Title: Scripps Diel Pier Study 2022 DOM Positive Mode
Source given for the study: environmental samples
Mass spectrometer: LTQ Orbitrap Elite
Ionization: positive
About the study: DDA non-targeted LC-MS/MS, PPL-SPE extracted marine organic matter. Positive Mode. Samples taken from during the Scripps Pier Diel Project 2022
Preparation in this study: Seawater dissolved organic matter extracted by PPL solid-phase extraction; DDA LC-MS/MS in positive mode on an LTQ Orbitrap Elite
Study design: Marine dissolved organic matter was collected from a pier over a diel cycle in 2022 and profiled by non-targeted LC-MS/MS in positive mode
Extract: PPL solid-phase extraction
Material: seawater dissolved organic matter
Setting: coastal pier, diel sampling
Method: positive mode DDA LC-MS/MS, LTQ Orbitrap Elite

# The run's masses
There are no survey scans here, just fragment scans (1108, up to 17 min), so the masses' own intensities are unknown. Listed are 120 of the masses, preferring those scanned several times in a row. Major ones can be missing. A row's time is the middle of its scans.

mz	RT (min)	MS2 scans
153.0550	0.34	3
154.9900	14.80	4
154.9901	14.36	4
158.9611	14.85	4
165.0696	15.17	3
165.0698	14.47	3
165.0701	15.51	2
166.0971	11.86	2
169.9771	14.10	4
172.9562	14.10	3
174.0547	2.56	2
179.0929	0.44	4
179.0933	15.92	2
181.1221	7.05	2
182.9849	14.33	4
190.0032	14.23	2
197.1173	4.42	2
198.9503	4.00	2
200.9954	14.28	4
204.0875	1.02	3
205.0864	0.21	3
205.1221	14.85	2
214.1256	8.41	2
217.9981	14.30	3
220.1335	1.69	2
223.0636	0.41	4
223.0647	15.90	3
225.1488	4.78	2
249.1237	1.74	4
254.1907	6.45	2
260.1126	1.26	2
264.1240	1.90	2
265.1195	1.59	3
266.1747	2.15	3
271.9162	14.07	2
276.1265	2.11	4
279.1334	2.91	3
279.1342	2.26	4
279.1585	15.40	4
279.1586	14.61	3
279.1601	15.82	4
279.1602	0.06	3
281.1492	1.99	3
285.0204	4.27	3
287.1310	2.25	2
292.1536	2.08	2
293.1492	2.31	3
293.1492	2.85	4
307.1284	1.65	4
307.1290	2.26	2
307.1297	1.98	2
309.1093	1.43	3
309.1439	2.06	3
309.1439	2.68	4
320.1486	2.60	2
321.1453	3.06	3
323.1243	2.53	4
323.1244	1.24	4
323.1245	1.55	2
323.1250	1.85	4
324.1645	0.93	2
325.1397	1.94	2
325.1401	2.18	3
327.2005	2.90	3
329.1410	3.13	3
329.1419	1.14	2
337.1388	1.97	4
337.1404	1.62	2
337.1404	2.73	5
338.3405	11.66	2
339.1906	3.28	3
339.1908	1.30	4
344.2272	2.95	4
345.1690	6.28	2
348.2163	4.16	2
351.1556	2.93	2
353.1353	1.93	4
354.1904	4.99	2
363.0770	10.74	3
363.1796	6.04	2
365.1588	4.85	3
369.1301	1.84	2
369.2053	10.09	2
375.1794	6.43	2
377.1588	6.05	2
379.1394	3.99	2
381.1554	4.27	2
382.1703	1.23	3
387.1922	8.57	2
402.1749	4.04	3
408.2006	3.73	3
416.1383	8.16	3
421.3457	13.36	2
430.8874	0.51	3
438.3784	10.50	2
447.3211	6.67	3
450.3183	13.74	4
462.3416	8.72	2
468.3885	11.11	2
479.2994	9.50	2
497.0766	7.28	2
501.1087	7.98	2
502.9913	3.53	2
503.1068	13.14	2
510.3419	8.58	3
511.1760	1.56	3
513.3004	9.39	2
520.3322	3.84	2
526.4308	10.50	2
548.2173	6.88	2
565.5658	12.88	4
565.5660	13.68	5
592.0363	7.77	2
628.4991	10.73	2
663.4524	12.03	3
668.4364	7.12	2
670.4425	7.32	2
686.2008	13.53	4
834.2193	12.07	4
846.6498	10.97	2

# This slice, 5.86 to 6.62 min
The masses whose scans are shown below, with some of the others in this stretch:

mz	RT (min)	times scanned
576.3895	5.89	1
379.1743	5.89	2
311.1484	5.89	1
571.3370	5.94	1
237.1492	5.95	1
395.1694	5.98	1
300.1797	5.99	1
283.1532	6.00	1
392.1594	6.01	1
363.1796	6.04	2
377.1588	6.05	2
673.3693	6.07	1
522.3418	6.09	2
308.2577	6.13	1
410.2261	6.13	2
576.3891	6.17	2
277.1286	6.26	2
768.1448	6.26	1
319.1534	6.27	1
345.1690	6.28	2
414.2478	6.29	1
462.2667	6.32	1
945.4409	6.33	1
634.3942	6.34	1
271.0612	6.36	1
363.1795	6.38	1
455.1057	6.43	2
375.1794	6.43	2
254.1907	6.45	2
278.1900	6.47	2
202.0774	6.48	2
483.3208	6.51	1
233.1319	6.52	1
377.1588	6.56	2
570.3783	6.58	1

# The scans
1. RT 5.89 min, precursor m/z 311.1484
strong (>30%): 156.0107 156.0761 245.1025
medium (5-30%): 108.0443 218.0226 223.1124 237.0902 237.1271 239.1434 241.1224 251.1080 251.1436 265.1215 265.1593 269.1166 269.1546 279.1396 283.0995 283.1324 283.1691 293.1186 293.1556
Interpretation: The ion at 156.0761 would be the monomer if this is a proton-bound dimer. By mass alone: 156.0761 C6H10N3O2+, 108.0443 C6H6NO+.

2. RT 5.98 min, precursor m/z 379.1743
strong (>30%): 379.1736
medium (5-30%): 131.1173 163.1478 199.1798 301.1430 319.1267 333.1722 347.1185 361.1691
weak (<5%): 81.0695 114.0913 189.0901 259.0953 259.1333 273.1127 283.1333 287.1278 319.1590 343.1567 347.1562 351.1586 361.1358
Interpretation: Composition C20H27O7+; not identified further.

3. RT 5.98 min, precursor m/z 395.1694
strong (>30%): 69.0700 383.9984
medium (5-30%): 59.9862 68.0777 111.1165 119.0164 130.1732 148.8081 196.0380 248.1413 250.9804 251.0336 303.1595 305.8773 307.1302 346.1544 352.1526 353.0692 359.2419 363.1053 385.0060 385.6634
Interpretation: Tentative composition C20H27O8+. Another ion of the same compound would help confirm this.

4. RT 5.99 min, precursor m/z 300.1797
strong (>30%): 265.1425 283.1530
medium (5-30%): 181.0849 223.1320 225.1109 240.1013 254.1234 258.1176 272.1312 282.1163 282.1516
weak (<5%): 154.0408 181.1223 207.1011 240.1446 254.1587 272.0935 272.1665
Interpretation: Ion C15H26NO5+, likely [M+NH4]+ of C15H22O5; structure open. Confidence 0.75.
Annotated peaks:
  181.0849 = C10H13O3+
  181.1223 = C11H17O2+
  207.1011 = C12H15O3+
  223.1320 = C13H19O3+
  225.1109 = C12H17O4+
  265.1425 = C15H21O4+
  283.1530 = C15H23O5+

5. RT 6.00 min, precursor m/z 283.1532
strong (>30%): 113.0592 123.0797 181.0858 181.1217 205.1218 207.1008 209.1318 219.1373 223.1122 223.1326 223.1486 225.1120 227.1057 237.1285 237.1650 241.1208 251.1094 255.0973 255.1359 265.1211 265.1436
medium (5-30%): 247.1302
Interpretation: Elutes with scan 4, and the two masses fit one molecule, C15H22O5, as [M+NH4]+ there and [M+H]+ here. That would make the ion C15H23O5+.

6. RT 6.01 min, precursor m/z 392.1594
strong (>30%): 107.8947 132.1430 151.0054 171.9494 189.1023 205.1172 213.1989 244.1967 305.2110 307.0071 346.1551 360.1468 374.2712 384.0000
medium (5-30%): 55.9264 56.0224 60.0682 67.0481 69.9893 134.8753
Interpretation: Composition C22H22N3O4+; not identified further. This scan alone may not settle the call.

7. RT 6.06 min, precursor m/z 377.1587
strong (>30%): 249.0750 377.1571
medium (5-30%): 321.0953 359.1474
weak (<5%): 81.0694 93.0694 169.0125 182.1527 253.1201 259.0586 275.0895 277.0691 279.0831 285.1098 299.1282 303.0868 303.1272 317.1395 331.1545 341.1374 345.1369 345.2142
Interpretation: Ion C20H25O7+, likely [M+H]+ of C20H24O7; structure open. Confidence 0.73.
Annotated peaks:
  81.0694 = C6H9+
  93.0694 = C7H9+
  169.0125 = C7H5O5+
  249.0750 = C13H13O5+
  253.1201 = C17H17O2+
  259.0586 = C14H11O5+
  275.0895 = C15H15O5+
  277.0691 = C14H13O6+
  285.1098 = C17H17O4+
  321.0953 = C16H17O7+
  341.1374 = C20H21O5+
  359.1474 = C20H23O6+
  377.1571 = precursor

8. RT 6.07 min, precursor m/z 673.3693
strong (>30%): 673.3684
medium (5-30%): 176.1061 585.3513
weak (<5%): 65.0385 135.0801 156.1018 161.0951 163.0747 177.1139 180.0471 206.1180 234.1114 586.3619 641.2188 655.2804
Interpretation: By mass alone: 135.0801 C9H11O+, 65.0385 C5H5+.

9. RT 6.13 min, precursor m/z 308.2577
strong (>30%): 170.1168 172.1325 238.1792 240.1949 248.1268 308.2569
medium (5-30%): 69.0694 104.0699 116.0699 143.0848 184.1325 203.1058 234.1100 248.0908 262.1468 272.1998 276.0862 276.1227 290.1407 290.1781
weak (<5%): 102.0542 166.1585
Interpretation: Tentative composition C19H34NO2+. Confidence 0.85.
Annotated peaks:
  69.0694 = C5H9+
  102.0542 = C4H8NO2+
  104.0699 = C4H10NO2+
  116.0699 = C5H10NO2+
  143.0848 = C11H11+
  166.1585 = C11H20N+
  170.1168 = C9H16NO2+
  172.1325 = C9H18NO2+
  184.1325 = C10H18NO2+
  238.1792 = C14H24NO2+
  240.1949 = C14H26NO2+
  308.2569 = precursor

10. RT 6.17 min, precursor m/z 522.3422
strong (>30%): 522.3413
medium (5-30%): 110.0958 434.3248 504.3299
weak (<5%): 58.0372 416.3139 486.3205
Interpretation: Tentative composition C29H48NO7+. Confidence 0.70.
Annotated peaks:
  110.0958 = C7H12N+
  416.3139 = C26H42NO3+
  434.3248 = C26H44NO4+
  486.3205 = C29H44NO5+
  504.3299 = C29H46NO6+
  522.3413 = precursor

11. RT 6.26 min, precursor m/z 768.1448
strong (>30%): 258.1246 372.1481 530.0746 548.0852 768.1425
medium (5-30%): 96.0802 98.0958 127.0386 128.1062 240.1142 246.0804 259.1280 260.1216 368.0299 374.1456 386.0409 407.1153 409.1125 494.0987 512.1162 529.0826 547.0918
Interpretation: By mass alone: 128.1062 C7H14NO+, 127.0386 C6H7O3+, 98.0958 C6H12N+, 96.0802 C6H10N+.

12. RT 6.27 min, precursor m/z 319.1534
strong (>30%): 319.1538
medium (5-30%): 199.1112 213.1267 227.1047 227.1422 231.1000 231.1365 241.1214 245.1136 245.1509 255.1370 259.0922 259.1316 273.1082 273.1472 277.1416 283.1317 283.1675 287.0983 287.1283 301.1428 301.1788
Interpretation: Ion C18H23O5+, likely [M+H]+ of C18H22O5; structure open. Confidence 0.88.
Annotated peaks:
  199.1112 = C14H15O+
  213.1267 = C15H17O+
  227.1047 = C15H15O2+
  227.1422 = C16H19O+
  231.1000 = C14H15O3+
  231.1365 = C15H19O2+
  241.1214 = C16H17O2+
  255.1370 = C17H19O2+
  259.1316 = C16H19O3+
  273.1472 = C17H21O3+
  277.1416 = C16H21O4+
  283.1317 = C18H19O3+
  301.1428 = C18H21O4+
  319.1538 = precursor

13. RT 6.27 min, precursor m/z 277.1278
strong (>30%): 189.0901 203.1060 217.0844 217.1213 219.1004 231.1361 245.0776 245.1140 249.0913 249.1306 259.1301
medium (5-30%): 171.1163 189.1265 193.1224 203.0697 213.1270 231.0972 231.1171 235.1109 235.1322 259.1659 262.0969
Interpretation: Tentative composition C12H21O7+. This spectrum alone may not be enough to confirm it.

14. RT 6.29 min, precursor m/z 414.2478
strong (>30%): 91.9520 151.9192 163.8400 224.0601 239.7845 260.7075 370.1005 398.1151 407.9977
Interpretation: Tentative composition C21H36NO7+. This scan alone may not settle the call.

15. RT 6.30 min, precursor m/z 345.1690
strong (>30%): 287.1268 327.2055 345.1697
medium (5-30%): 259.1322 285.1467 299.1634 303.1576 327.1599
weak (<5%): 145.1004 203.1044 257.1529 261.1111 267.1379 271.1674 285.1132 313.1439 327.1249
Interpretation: Ion C20H25O5+, likely [M+H]+ of C20H24O5; structure open. Confidence 0.79.
Annotated peaks:
  145.1004 = C11H13+
  257.1529 = C17H21O2+
  259.1322 = C16H19O3+
  261.1111 = C15H17O4+
  271.1674 = C18H23O2+
  285.1467 = C18H21O3+
  287.1268 = C17H19O4+
  299.1634 = C19H23O3+
  303.1576 = C18H23O4+
  345.1697 = precursor

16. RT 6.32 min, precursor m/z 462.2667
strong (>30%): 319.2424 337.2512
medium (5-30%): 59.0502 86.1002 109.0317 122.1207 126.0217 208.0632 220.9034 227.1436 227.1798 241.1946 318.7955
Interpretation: Tentative composition C26H40NO4S+. Confidence 0.68.
Annotated peaks:
  109.0317 = C3H9O2S+
  126.0217 = C2H8NO3S+
  208.0632 = C7H14NO4S+
  241.1946 = C18H25+
  337.2512 = C24H33O+

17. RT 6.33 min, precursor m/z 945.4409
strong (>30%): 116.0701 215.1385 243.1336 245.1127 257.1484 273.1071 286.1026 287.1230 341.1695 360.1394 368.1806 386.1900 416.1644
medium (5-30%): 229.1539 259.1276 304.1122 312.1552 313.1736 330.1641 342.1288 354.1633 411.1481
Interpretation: By mass alone: 116.0701 C5H10NO2+.

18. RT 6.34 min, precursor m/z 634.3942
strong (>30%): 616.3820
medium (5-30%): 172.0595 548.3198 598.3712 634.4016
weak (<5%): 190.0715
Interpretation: Ion C35H56NO9+, likely [M+H]+ of C35H55NO9; structure open. Confidence 0.84.
Annotated peaks:
  172.0595 = C7H10NO4+
  548.3198 = C30H46NO8+
  598.3712 = C35H52NO7+
  616.3820 = C35H54NO8+

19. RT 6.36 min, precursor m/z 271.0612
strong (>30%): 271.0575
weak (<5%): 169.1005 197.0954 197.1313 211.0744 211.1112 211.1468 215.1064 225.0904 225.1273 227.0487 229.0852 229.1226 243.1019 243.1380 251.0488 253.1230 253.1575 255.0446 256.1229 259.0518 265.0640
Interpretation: Not annotated.

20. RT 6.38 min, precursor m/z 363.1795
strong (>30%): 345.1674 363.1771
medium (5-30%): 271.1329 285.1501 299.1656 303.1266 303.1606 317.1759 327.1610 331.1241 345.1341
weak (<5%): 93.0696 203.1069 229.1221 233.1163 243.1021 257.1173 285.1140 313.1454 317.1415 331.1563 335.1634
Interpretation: Ion C20H27O6+, likely [M+H]+ of C20H26O6; structure open.

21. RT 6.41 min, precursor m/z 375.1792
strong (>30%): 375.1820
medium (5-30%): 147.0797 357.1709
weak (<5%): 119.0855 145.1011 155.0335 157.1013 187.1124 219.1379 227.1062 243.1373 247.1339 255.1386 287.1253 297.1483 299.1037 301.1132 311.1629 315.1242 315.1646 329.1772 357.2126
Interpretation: Neutral losses: CH2O2 + H2O to 311.1629, C5H8O4 to 243.1373. By mass alone: 155.0335 C7H7O4+, 145.1011 C11H13+, 119.0855 C9H11+.

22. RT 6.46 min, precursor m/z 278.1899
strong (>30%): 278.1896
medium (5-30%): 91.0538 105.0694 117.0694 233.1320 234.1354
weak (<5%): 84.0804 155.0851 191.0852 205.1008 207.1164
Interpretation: Level 2: Amitriptyline | C20H23N | [M+H]+ | CN(C)CCC=C1c2ccccc2CCc2ccccc21.
Annotated peaks:
  84.0804 = C5H10N+
  91.0538 = C7H7+ benzyl/tropylium
  105.0694 = C8H9+
  117.0694 = C9H9+
  155.0851 = C12H11+
  191.0852 = C15H11+
  205.1008 = C16H13+ from *C=C1c2ccccc2CCc2ccccc21
  233.1320 = C18H17+
  278.1896 = precursor

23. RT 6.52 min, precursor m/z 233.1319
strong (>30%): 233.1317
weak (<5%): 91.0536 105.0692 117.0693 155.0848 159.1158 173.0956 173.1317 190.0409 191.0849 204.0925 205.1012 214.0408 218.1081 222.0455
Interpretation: Composition C18H17+; not identified further. Confidence 1.00.
Annotated peaks:
  91.0536 = C7H7+
  105.0692 = C8H9+
  117.0693 = C9H9+
  155.0848 = C12H11+
  191.0849 = C15H11+
  204.0925 = C16H12+•
  205.1012 = C16H13+
  218.1081 = C17H14+•
  233.1317 = precursor

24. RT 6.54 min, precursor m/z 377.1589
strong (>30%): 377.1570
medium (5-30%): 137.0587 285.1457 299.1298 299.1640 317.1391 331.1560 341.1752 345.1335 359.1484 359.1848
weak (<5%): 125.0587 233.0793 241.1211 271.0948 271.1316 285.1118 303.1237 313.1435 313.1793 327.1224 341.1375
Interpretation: Composition C20H25O7+; not identified further. Confidence 0.98.
Annotated peaks:
  125.0587 = C7H9O2+
  137.0587 = C8H9O2+
  233.0793 = C13H13O4+
  241.1211 = C16H17O2+
  271.0948 = C16H15O4+
  271.1316 = C17H19O3+
  285.1118 = C17H17O4+
  327.1224 = C19H19O5+
  341.1375 = C20H21O5+
  359.1484 = C20H23O6+
  377.1570 = precursor

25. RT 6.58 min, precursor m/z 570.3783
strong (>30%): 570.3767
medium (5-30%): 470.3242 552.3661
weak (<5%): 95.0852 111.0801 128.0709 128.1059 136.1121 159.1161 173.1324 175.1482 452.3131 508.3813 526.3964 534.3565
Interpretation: Tentative composition C34H52NO6+. Confidence 0.79.
Annotated peaks:
  95.0852 = C7H11+
  111.0801 = C7H11O+
  128.0709 = C6H10NO2+
  128.1059 = C7H14NO+
  136.1121 = C9H14N+
  159.1161 = C12H15+
  173.1324 = C13H17+
  175.1482 = C13H19+
  452.3131 = C29H42NO3+
  470.3242 = C29H44NO4+
  534.3565 = C34H48NO4+
  552.3661 = C34H50NO5+
  570.3767 = precursor

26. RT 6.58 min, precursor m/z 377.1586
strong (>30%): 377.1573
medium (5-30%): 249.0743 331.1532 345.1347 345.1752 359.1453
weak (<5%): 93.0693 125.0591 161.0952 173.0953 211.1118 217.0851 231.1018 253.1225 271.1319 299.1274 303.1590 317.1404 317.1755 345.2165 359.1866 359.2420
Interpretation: Composition C20H25O7+; not identified further. Confidence 0.99.
Annotated peaks:
  93.0693 = C7H9+
  125.0591 = C7H9O2+
  161.0952 = C11H13O+
  173.0953 = C12H13O+
  217.0851 = C13H13O3+
  249.0743 = C13H13O5+
  271.1319 = C17H19O3+
  299.1274 = C18H19O4+
  331.1532 = C19H23O5+
  377.1573 = precursor

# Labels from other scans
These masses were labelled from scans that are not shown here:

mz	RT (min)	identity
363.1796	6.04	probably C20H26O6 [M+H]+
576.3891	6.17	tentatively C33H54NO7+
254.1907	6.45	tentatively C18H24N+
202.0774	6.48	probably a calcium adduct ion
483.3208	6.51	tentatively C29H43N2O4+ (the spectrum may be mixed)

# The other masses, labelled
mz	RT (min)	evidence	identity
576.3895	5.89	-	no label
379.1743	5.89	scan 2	probably C20H27O7+
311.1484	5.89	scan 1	no label
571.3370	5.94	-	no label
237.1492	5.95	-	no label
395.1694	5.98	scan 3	tentatively C20H27O8+
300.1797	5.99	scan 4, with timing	probably [M+NH4]+ of the molecule that gives 283.1532 (C15H22O5)
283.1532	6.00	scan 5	probably C15H22O5 [M+H]+
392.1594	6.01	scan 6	probably C22H22N3O4+
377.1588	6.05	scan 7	probably C20H24O7 [M+H]+
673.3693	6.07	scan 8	no label
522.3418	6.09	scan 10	tentatively C29H48NO7+
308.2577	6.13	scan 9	tentatively C19H34NO2+
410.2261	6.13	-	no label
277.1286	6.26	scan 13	tentatively C12H21O7+
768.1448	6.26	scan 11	no label
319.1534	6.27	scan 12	probably C18H22O5 [M+H]+
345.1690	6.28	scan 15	probably C20H24O5 [M+H]+
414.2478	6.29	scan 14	tentatively C21H36NO7+
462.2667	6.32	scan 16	tentatively C26H40NO4S+
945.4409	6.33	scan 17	no label
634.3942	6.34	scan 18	probably C35H55NO9 [M+H]+
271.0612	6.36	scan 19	no label
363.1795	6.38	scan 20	probably C20H26O6 [M+H]+
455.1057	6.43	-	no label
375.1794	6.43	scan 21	no label
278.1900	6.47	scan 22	putatively Amitriptyline, C20H23N [M+H]+
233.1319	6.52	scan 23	C18H17+
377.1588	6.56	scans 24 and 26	C20H25O7+
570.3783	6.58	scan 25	tentatively C34H52NO6+

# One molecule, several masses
- At 6.00 min, 2 masses probably come from one molecule, C15H22O5: 283.1532 [M+H]+ and 300.1797 [M+NH4]+.